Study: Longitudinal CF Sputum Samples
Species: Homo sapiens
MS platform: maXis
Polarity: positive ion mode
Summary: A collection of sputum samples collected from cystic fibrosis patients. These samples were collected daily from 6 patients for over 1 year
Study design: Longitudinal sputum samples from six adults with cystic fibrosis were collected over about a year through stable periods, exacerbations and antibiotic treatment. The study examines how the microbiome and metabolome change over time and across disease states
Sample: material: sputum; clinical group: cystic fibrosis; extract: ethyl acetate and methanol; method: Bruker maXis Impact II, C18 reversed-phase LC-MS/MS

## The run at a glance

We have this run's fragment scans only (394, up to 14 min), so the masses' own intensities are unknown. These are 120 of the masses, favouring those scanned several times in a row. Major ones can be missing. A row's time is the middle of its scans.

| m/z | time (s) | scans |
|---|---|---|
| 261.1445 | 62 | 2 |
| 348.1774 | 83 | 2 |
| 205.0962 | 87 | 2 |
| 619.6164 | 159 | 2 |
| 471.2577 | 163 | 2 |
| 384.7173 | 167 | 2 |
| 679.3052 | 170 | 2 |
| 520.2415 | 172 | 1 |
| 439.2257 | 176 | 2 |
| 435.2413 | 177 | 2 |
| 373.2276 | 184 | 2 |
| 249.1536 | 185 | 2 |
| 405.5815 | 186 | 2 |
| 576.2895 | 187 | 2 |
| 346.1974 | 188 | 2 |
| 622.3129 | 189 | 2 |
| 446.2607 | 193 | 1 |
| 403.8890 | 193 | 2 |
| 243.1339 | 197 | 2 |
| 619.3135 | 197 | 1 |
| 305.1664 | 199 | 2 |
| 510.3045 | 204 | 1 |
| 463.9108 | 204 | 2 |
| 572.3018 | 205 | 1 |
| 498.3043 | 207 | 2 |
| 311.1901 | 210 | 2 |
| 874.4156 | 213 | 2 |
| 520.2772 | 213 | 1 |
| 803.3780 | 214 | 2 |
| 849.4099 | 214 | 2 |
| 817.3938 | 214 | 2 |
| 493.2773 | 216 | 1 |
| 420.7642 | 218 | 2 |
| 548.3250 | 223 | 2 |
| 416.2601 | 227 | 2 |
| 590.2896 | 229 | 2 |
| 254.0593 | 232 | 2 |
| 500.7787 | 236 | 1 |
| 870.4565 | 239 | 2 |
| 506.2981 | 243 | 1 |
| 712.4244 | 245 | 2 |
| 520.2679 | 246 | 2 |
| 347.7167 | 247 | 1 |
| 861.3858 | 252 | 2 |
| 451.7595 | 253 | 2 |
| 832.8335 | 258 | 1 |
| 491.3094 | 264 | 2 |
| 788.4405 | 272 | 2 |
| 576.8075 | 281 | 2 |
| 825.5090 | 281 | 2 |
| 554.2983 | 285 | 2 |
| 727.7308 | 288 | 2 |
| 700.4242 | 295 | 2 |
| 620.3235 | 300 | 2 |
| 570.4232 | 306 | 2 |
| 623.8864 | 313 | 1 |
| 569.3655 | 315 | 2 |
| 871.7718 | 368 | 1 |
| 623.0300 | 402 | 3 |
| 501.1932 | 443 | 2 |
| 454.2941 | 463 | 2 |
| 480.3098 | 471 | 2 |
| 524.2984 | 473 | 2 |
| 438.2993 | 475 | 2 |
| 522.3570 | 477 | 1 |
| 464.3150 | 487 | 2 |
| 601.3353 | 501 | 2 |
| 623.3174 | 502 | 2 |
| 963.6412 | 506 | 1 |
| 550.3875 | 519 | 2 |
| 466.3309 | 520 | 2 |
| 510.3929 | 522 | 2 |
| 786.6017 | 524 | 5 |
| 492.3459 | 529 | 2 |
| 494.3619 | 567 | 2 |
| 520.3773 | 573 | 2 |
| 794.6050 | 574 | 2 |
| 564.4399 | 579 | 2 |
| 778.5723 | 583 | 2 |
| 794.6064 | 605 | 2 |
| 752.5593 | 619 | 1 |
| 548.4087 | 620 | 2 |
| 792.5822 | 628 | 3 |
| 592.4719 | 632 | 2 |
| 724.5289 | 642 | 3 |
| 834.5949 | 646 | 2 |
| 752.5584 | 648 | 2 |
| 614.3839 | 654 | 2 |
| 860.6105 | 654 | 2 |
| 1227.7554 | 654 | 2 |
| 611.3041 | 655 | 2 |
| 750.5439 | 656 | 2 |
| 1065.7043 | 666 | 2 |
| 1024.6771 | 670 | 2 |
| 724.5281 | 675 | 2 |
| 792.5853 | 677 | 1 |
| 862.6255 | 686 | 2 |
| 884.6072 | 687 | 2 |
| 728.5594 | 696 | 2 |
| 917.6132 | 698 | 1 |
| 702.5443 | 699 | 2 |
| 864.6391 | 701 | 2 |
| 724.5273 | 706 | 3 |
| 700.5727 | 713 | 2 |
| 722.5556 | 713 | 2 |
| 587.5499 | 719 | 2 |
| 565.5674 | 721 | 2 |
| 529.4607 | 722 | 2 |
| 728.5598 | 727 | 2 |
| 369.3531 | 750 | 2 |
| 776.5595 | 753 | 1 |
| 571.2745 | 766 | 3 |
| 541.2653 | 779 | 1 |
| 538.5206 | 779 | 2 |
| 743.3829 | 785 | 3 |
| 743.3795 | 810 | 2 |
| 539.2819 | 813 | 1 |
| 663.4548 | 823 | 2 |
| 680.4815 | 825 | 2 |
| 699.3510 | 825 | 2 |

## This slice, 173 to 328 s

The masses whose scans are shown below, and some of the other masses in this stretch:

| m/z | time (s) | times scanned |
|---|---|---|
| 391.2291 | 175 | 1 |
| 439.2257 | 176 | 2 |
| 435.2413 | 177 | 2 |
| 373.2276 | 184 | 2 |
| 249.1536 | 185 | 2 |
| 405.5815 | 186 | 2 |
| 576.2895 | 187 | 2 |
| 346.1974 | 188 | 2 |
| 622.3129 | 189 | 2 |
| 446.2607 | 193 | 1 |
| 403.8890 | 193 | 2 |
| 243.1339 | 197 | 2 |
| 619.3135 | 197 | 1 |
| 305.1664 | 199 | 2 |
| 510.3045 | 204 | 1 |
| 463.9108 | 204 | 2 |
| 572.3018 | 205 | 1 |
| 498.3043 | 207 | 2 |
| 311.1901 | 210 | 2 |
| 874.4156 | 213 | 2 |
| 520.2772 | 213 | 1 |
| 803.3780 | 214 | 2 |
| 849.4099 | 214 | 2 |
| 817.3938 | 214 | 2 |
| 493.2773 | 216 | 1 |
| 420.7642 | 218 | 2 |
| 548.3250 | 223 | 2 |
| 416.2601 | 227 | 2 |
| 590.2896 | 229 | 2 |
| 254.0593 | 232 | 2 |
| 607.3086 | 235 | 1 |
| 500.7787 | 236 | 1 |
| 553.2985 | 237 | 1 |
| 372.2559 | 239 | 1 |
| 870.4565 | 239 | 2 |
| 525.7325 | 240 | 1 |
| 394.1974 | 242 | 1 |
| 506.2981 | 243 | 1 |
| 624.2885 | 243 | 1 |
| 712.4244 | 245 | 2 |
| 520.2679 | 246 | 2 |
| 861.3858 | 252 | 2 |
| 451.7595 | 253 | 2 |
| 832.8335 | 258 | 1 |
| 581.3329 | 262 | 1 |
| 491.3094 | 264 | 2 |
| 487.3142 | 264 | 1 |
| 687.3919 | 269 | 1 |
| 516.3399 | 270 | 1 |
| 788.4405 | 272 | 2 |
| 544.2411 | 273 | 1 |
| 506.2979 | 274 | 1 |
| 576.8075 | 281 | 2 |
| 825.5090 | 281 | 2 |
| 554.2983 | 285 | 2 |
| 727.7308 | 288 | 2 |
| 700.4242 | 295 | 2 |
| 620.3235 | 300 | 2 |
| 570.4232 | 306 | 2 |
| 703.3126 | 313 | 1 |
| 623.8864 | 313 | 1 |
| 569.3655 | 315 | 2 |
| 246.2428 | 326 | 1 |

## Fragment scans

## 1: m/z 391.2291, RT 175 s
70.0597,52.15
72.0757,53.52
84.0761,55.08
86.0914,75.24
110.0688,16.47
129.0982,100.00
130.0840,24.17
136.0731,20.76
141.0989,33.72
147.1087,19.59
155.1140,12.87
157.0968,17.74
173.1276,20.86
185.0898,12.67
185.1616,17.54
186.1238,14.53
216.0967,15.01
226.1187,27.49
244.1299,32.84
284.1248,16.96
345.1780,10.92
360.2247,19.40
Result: Low-mass fragments fit 157.0968 C7H13N2O2+. No formula scored well. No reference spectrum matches.

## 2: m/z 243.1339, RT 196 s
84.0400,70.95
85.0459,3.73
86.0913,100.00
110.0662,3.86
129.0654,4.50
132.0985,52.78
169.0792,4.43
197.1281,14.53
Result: Tentative composition C11H19N2O4+. A better scan would help confirm this. Much of the strong signal is not assigned to this ion.

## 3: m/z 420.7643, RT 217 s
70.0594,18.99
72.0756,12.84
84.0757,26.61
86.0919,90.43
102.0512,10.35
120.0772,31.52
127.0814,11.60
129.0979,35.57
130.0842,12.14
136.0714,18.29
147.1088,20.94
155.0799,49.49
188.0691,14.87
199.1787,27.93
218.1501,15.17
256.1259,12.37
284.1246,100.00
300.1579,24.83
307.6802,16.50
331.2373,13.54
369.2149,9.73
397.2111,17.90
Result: No formula scored well. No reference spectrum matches.

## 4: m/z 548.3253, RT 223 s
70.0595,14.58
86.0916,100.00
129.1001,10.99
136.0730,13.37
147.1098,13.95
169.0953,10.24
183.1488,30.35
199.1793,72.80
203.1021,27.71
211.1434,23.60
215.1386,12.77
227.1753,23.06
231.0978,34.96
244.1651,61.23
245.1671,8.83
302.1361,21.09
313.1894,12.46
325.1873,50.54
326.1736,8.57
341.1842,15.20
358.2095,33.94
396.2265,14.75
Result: Tentative composition C27H50NO8S+. The call may need more than this one scan. Much of the strong signal is not assigned to this ion.

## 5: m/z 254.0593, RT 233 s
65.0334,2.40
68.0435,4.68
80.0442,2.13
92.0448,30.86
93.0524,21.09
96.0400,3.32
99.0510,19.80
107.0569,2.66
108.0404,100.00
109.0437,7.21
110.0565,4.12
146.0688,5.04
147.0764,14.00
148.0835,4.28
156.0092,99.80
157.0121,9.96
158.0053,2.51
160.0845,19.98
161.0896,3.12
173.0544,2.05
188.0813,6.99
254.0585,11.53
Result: Ion C10H12N3O3S+, likely [M+H]+ of C10H11N3O3S; structure open.

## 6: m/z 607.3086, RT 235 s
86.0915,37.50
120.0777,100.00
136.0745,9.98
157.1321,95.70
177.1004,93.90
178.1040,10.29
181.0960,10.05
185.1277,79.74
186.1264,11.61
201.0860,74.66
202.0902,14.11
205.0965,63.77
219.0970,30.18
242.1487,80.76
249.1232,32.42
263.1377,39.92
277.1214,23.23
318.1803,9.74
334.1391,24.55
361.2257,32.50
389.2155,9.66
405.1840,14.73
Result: Ion C28H43N6O9+, likely [M+H]+ of C28H42N6O9; structure open. Confidence 0.81.
Annotated peaks:
  177.1004: C8H11N5+•
  181.0960: C9H13N2O2+
  185.1277: C9H17N2O2+
  186.1264: C13H16N+
  201.0860: C8H13N2O4+
  205.0965: C11H13N2O2+
  219.0970: C8H15N2O5+
  242.1487: C11H20N3O3+
  249.1232: C13H17N2O3+
  263.1377: C14H19N2O3+
  277.1214: C19H17O2+
  318.1803: C17H24N3O3+
  334.1391: C16H20N3O5+
  361.2257: C24H29N2O+
Ranked candidates for C28H42N6O9 [M+H]+:
  CC(C)CC(NC(=O)C(C)N)C(=O)NCC(=O)NC(Cc1ccccc1)C(=O)NC(CCC(=O)O)C(=O)NC(C)C(=O)O (in silico): 0.11
  other: 0.89

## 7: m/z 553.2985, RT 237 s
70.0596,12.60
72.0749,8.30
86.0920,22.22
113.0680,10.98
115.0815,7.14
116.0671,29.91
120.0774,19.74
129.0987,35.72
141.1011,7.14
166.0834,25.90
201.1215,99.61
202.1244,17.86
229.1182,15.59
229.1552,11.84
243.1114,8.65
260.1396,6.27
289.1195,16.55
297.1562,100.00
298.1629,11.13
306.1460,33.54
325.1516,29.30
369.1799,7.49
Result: Tentative composition C25H41N6O8+. The call may need more than this one scan. Confidence 0.58.
Annotated peaks:
  141.1011: C7H13N2O+
  229.1552: C11H21N2O3+
  243.1114: C14H15N2O2+
  260.1396: C14H18N3O2+
  289.1195: C16H13N6+
  306.1460: C17H22O5+•

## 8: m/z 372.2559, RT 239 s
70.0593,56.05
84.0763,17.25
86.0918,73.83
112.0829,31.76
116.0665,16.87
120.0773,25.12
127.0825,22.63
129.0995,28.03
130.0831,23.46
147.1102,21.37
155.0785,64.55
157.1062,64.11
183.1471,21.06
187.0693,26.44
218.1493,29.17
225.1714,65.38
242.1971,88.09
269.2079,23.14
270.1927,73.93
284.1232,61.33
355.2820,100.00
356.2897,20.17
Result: No formula scored well. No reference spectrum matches.

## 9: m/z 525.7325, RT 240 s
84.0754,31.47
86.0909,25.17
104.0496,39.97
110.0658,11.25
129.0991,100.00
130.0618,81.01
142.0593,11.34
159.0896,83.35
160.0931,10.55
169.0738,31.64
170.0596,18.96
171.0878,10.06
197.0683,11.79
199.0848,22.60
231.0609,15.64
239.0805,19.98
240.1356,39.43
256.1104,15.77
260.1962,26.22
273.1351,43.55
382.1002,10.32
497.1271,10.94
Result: Low-mass fragments fit 104.0496 C7H6N+. No formula scored well. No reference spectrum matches.

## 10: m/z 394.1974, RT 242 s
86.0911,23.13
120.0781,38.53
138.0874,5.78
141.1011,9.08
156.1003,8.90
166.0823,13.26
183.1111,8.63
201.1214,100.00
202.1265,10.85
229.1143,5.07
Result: Ion formula C19H28N3O6+; adduct and structure open. A better scan would help confirm this.

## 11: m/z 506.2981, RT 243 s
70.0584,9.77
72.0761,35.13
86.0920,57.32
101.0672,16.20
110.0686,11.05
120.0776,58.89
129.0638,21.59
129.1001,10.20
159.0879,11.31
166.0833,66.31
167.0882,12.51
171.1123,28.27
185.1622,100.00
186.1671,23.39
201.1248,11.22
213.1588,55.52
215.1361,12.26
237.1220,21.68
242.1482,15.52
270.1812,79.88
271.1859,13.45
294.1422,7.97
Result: Ion C25H40N5O6+, likely [M+H]+ of C25H39N5O6; structure open. Confidence 0.89. Class: Polypeptides.
Annotated peaks:
  159.0879: C5H11N4O2+
  171.1123: C8H15N2O2+
  201.1248: C12H15N3+•
  213.1588: C11H21N2O2+
  237.1220: C12H17N2O3+
  270.1812: C13H24N3O3+

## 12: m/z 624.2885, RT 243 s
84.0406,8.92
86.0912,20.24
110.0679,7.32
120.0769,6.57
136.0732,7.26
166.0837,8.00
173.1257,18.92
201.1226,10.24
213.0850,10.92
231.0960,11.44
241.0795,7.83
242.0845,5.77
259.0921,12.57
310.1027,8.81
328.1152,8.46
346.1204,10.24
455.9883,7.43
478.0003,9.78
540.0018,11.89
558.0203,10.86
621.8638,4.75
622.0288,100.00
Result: Ion C28H42N5O11+, likely [M+H]+ of C28H41N5O11; structure open. Much of the strong signal is not assigned to this ion.

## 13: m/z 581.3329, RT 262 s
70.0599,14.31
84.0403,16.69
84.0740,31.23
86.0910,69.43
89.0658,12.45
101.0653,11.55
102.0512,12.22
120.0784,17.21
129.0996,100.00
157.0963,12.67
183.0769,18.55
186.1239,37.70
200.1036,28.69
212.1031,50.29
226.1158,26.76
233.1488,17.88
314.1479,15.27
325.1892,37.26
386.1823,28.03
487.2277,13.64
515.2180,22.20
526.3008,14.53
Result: Tentative composition C27H45N6O8+. The call may need more than this one scan.

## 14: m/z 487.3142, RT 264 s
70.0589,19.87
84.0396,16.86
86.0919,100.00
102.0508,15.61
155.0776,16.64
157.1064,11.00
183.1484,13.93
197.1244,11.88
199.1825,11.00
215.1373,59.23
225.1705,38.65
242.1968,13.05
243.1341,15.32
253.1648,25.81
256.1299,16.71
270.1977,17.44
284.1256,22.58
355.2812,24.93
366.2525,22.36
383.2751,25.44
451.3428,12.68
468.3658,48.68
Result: Ion C23H43N4O7+, likely [M+H]+ of C23H42N4O7; structure open.

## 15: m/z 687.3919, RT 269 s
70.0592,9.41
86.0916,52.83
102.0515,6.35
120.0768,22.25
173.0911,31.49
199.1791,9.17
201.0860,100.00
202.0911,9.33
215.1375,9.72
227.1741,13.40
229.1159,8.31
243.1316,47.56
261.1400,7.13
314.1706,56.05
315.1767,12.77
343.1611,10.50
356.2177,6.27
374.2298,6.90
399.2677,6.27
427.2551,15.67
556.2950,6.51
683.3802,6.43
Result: Tentative composition C31H55N6O11+. Confidence 0.69.
Annotated peaks:
  173.0911: C7H13N2O3+
  201.0860: C8H13N2O4+
  227.1741: C12H23N2O2+
  243.1316: C9H17N5O3+•
  314.1706: C14H24N3O5+
  343.1611: C14H23N4O6+
  356.2177: C17H30N3O5+
  427.2551: C20H35N4O6+
  556.2950: C25H42N5O9+ (C6H13NO2 lost)

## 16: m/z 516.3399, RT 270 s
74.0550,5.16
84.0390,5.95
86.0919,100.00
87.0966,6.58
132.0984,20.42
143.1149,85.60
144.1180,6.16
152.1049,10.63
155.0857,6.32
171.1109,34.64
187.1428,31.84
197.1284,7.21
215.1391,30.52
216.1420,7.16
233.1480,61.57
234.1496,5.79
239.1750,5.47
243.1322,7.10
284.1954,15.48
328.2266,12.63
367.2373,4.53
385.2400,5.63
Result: Ion C24H46N5O7+, likely [M+H]+ of C24H45N5O7; structure open.

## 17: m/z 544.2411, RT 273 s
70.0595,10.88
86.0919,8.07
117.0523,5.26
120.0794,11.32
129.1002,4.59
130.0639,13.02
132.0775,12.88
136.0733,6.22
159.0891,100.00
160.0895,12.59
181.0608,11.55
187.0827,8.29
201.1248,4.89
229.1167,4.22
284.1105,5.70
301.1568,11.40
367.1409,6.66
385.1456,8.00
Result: Tentative composition C26H34N5O8+. Confidence 0.72.
Annotated peaks:
  130.0639: C9H8N+
  181.0608: C8H9N2O3+
  187.0827: C6H11N4O3+

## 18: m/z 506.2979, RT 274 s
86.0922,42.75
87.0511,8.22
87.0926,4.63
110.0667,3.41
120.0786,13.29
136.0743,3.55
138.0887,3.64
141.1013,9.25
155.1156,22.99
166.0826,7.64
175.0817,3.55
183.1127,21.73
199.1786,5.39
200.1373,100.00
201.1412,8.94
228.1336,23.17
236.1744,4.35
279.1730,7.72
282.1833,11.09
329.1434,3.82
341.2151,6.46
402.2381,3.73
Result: Ion C25H40N5O6+, likely [M+H]+ of C25H39N5O6; structure open. Much of the strong signal is not assigned to this ion.

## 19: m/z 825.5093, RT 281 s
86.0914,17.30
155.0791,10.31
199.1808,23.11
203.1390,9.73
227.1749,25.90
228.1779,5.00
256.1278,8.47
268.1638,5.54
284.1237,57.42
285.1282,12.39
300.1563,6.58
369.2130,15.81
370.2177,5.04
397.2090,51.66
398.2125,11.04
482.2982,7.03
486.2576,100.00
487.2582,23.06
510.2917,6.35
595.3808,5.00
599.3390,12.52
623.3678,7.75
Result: Tentative composition C39H69N8O11+. Confidence 0.76.
Annotated peaks:
  199.1808: C11H23N2O+
  203.1390: C9H19N2O3+
  227.1749: C12H23N2O2+
  256.1278: C11H18N3O4+
  300.1563: C14H18N7O+

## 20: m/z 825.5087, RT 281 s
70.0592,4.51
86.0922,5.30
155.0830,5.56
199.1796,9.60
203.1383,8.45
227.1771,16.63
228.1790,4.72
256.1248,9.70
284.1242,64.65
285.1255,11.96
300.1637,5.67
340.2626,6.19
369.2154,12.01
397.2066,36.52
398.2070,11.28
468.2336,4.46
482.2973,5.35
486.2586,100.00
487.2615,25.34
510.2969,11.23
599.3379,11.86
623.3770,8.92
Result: Tentative composition C39H69N8O11+. Confidence 0.76.
Annotated peaks:
  199.1796: C11H23N2O+
  203.1383: C9H19N2O3+
  256.1248: C6H18N5O6+
  300.1637: C11H26NO8+
  340.2626: C23H34NO+
  468.2336: C22H34N3O8+
  486.2586: C26H36N3O6+
  510.2969: C31H42O6+•
  599.3379: C27H47N6O9+

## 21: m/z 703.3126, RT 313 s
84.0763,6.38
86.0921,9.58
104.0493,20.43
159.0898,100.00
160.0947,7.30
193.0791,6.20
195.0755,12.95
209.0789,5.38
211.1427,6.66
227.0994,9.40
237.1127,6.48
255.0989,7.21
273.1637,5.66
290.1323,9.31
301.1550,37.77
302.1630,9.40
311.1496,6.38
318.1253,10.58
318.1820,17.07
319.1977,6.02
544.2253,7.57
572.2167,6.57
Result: Tentative composition C33H47N6O9S+.

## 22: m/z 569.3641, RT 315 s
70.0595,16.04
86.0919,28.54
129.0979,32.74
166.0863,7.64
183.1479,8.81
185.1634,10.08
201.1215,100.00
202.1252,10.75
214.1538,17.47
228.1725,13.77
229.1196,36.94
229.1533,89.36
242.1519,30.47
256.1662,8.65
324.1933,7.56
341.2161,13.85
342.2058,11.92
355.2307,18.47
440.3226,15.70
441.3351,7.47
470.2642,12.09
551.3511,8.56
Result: Tentative composition C27H49N6O7+. Confidence 0.71.
Annotated peaks:
  166.0863: C9H12NO2+
  214.1538: C10H20N3O2+
  229.1196: C11H13N6+
  229.1533: C11H21N2O3+
  341.2161: C16H29N4O4+
  440.3226: C22H42N5O4+ (C5H7NO3 lost)

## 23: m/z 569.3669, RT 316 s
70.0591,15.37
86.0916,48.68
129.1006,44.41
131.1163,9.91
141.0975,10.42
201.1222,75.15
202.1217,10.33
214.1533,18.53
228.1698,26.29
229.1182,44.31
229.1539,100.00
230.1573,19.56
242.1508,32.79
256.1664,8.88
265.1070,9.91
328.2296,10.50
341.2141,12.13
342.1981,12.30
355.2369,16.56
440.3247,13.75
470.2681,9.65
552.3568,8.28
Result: Tentative composition C27H49N6O7+. Confidence 0.71.
Annotated peaks:
  201.1222: C9H17N2O3+
  202.1217: C13H16NO+
  228.1698: C11H22N3O2+
  229.1539: C11H21N2O3+
  341.2141: C11H29N6O6+
  342.1981: C11H28N5O7+

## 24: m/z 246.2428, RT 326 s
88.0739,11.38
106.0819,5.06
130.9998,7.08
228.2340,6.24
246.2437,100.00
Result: Tentative composition C14H32NO2+.

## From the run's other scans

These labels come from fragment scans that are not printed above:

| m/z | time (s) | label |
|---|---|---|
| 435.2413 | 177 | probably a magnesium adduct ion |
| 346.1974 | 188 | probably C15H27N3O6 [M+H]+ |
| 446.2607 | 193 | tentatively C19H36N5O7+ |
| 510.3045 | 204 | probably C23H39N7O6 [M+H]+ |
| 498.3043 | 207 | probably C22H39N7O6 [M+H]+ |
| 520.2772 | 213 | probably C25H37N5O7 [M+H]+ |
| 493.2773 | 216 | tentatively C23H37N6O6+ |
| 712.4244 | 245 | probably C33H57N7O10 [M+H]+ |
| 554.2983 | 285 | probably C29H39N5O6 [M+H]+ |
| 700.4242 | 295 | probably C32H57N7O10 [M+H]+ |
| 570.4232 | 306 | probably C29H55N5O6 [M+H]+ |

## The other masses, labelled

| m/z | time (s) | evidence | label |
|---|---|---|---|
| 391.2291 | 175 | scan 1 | no label |
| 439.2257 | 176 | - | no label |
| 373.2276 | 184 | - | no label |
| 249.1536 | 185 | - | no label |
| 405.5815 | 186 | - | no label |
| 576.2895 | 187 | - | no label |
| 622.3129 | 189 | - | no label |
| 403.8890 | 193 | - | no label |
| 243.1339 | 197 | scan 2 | tentatively C11H19N2O4+ (the spectrum may be mixed) |
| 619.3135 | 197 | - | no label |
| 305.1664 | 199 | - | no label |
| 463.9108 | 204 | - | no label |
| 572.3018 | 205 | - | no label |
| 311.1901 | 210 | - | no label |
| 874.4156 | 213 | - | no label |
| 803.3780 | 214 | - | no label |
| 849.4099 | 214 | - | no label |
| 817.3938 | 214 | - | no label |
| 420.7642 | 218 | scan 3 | no label |
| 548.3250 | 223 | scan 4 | tentatively C27H50NO8S+ (the spectrum may be mixed) |
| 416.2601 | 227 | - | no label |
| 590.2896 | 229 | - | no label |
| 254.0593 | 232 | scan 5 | probably C10H11N3O3S [M+H]+ |
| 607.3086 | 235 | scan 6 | probably C28H42N6O9 [M+H]+ |
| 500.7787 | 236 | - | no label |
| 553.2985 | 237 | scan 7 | tentatively C25H41N6O8+ |
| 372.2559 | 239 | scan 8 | no label |
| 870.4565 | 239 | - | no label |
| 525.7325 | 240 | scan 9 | no label |
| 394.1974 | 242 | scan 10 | probably C19H28N3O6+ |
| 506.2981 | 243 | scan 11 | probably C25H39N5O6 [M+H]+ |
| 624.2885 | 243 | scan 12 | probably C28H41N5O11 [M+H]+ (the spectrum may be mixed) |
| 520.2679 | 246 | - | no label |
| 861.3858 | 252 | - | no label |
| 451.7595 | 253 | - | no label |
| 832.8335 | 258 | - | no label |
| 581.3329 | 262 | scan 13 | tentatively C27H45N6O8+ |
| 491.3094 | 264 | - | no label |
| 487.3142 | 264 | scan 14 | probably C23H42N4O7 [M+H]+ |
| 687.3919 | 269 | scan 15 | tentatively C31H55N6O11+ |
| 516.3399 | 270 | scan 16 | probably C24H45N5O7 [M+H]+ |
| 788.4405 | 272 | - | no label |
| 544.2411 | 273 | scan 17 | tentatively C26H34N5O8+ |
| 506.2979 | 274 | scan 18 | probably C25H39N5O6 [M+H]+ (the spectrum may be mixed) |
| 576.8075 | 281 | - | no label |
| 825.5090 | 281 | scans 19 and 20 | tentatively C39H69N8O11+ |
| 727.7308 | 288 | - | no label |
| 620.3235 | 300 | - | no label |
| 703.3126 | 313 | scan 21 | tentatively C33H47N6O9S+ |
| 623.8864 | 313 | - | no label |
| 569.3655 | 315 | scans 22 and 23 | tentatively C27H49N6O7+ |
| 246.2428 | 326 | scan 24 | tentatively C14H32NO2+ |